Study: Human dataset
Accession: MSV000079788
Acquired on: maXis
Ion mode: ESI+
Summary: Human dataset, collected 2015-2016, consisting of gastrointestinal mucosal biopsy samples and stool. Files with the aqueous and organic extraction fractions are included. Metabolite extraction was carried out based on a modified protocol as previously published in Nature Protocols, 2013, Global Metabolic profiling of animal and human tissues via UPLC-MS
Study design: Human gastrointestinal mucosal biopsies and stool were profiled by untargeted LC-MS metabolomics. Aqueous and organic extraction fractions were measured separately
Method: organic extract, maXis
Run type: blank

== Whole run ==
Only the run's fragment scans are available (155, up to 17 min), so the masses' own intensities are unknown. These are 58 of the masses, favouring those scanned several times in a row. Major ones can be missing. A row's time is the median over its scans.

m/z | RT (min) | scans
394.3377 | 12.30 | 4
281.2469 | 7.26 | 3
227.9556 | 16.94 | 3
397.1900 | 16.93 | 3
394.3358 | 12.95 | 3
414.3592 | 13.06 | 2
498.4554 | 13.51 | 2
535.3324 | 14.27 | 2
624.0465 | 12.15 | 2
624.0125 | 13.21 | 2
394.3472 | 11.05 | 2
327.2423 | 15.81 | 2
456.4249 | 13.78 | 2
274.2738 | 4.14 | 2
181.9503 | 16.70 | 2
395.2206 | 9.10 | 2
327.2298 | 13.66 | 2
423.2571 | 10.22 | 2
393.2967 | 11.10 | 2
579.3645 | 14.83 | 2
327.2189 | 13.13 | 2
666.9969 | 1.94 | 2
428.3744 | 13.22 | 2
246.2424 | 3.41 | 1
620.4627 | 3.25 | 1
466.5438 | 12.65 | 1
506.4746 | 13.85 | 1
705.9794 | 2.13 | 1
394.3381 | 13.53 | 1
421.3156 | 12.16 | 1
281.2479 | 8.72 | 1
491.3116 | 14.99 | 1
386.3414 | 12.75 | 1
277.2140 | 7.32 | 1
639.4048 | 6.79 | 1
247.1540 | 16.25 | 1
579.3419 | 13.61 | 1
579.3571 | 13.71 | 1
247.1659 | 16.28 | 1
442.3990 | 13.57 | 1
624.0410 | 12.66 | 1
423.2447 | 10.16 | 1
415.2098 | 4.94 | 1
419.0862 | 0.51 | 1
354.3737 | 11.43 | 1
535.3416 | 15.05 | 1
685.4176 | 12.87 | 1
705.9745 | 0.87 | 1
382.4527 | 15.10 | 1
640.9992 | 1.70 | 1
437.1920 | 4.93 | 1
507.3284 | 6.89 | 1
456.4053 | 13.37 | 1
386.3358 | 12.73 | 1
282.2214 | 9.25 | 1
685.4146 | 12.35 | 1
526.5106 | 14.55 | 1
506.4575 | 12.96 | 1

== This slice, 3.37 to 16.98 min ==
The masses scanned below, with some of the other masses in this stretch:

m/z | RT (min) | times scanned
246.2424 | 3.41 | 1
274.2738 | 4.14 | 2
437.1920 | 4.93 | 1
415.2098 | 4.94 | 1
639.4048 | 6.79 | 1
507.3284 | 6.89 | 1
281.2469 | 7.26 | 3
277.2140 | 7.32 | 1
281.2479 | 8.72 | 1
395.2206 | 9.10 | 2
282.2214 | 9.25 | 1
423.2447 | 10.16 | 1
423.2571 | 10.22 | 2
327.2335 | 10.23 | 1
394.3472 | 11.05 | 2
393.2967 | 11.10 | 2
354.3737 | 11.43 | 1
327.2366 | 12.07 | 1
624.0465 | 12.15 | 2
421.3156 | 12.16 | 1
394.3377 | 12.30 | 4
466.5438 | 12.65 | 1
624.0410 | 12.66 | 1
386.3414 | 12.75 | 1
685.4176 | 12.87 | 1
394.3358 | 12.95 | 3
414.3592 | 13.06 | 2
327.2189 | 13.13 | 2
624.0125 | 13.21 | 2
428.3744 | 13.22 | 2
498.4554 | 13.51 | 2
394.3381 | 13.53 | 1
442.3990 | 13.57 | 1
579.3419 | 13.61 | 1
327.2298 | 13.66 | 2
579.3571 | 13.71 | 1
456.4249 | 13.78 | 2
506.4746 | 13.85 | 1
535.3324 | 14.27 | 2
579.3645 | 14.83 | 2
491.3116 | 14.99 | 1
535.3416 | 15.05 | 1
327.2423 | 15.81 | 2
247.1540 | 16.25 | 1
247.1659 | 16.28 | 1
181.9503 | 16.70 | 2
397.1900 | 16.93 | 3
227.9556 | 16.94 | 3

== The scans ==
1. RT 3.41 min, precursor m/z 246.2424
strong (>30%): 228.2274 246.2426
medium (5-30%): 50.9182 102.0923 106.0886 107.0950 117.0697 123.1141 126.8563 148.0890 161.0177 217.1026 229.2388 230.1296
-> C14H32NO2+; most likely C14H31NO2 as [M+H]+. No structure assigned. Much of the strong signal is not assigned to this ion.

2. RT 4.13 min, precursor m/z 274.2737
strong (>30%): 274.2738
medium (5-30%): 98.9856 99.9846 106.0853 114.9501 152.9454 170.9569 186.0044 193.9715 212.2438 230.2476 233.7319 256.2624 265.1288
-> Composition C16H36NO2+; not identified further.

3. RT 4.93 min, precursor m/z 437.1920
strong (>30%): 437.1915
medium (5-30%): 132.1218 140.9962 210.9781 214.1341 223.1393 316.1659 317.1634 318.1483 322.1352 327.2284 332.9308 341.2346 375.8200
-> Ion formula probably C24H30NaO6+. Another ion of the same compound would help confirm this.

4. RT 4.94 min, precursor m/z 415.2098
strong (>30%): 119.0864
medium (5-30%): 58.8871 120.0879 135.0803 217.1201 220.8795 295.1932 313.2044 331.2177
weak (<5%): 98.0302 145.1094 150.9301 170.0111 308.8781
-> C24H31O6+; most likely C24H30O6 as [M+H]+. No structure assigned. Confidence 0.81.
Peaks: 217.1201: C14H17O2+ | 135.0803: C9H11O+ | 119.0864: C9H11+

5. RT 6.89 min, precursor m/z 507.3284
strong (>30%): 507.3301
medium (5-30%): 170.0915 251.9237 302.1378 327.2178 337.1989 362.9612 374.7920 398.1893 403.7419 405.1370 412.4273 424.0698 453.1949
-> Ion formula probably C27H48NaO7+. Another ion of the same compound would help confirm this.

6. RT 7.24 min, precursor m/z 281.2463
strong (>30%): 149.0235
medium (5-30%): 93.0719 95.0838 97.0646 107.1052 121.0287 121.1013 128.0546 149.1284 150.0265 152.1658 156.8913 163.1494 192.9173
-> Ion formula probably C18H33O2+. Much of the strong signal is not assigned to this ion.

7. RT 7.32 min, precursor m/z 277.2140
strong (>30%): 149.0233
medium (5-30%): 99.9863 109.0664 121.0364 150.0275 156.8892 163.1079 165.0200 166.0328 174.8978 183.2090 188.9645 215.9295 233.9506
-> Ion formula probably C16H30NaO2+. Another ion of the same compound would help confirm this. Much of the strong signal is not assigned to this ion.

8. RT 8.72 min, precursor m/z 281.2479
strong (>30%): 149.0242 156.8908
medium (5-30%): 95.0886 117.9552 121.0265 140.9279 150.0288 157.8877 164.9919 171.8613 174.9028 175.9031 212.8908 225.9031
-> Composition C18H33O2+; not identified further. This scan alone may not settle the call. Much of the strong signal is not assigned to this ion.

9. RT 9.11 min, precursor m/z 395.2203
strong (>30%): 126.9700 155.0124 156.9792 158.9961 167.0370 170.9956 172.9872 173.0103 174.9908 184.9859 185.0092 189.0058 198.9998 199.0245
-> Reads as metal adduct ion. This scan alone may not settle the call. Confidence 0.67.

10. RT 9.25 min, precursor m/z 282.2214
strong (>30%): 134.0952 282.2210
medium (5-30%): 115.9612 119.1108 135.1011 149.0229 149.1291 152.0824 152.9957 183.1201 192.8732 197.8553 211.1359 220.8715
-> Ion formula probably C20H28N+. Confidence 0.61.
Peaks: 282.2210: C20H28N+ precursor | 134.0952: C9H12N+
Structure candidates for C20H27N [M+H]+, most likely first: 0.18 DBDPA, CC(C)(C)c1ccc(Nc2ccc(C(C)(C)C)cc2)cc1 | 0.82 other

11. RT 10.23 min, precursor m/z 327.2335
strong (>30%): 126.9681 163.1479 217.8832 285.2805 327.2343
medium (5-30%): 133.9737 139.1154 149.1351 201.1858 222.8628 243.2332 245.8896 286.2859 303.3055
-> Formula: undetermined. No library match.

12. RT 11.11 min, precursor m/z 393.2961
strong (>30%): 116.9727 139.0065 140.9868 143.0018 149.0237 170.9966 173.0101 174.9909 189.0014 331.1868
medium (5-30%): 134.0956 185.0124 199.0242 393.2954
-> Formula: undetermined. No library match.

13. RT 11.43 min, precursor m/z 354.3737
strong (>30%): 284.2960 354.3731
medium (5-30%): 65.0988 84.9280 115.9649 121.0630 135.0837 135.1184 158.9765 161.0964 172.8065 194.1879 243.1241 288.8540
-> Composition C23H48NO+; not identified further. This scan alone may not settle the call.

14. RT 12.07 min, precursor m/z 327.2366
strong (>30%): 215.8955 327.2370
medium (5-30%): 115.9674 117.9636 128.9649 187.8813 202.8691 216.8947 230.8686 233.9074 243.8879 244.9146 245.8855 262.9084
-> Formula: undetermined. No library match.

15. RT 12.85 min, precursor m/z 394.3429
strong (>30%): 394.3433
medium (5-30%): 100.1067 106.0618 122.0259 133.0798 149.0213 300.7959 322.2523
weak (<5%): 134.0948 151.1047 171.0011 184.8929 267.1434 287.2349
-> Ion formula probably C28H44N+. This spectrum alone may not be enough to confirm it.

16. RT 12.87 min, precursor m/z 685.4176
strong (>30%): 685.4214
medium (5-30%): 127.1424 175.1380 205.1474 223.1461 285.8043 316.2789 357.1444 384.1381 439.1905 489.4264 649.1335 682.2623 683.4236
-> Ion formula probably C35H67KO8P+. Another ion of the same compound would help confirm this.

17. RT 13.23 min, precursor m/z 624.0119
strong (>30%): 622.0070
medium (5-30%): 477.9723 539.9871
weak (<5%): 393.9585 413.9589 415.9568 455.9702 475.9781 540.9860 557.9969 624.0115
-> Reads as inorganic or metal-containing ion. Confidence 0.80.

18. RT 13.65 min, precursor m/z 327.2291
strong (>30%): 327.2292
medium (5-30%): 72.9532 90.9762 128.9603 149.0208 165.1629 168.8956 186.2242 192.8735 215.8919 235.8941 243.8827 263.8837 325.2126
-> Ion formula probably C22H31O2+. This scan alone may not settle the call.

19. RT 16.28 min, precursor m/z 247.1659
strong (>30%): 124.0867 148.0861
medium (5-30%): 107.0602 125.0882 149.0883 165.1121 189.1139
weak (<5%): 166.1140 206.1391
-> Ion formula probably C12H19N6+. Confidence 0.74.
Peaks: 189.1139: C10H13N4+ | 165.1121: C8H13N4+ | 148.0861: C8H10N3+ | 124.0867: C6H10N3+ | 107.0602: C6H7N2+

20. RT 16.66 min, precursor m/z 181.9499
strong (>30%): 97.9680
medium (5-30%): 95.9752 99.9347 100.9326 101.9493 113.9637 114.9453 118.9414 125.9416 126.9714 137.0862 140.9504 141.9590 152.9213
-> Reads as inorganic or metal-containing ion. Confidence 0.80.

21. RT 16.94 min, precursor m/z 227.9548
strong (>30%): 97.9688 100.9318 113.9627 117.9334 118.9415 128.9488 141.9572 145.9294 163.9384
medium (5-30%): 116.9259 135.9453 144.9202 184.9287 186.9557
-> Losses from the precursor: CH2O2 + H2O to 163.9384. Formula: undetermined. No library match.

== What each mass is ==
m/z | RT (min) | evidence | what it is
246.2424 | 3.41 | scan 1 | probably C14H31NO2 [M+H]+ (the spectrum may be mixed)
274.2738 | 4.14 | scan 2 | probably C16H36NO2+
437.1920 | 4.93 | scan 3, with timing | probably [M+Na]+ of the molecule that gives 415.2098 (C24H30O6)
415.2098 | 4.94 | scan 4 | probably C24H30O6 [M+H]+
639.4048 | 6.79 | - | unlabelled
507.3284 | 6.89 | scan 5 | tentatively C27H48NaO7+
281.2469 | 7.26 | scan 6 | tentatively C18H33O2+ (the spectrum may be mixed)
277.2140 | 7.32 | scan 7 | tentatively C16H30NaO2+ (the spectrum may be mixed)
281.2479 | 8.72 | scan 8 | probably C18H33O2+ (the spectrum may be mixed)
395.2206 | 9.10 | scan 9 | probably a metal adduct ion
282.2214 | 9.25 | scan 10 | tentatively C20H28N+
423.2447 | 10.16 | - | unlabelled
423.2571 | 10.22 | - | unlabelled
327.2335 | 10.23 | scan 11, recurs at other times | unlabelled (perhaps background, or a peak's tail)
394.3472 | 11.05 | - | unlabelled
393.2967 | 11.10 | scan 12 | unlabelled
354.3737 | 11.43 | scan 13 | probably C23H48NO+
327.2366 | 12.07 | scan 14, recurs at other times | unlabelled (perhaps background, or a peak's tail)
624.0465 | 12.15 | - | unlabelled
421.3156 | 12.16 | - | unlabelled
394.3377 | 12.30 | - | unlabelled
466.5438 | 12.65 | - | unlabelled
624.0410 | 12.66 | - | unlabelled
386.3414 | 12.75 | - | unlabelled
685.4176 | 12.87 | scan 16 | tentatively C35H67KO8P+
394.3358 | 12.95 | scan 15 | tentatively C28H44N+
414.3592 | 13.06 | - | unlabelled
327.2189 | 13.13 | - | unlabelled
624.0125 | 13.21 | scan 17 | probably an inorganic or metal-containing ion
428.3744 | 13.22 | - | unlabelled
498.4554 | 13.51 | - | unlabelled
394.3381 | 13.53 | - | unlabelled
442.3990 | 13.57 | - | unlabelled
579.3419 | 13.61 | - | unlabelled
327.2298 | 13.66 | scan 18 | tentatively C22H31O2+
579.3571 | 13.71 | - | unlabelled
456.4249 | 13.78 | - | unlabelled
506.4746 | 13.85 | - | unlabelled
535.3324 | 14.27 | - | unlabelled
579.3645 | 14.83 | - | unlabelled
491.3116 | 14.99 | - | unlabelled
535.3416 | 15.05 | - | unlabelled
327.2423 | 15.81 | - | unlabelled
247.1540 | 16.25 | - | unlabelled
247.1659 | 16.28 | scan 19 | tentatively C12H19N6+
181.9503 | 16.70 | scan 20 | probably an inorganic or metal-containing ion
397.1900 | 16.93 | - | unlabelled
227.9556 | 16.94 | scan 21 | unlabelled

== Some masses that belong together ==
- At 4.94 min, 2 masses probably come from one molecule, C24H30O6: 415.2098 [M+H]+ and 437.1920 [M+Na]+.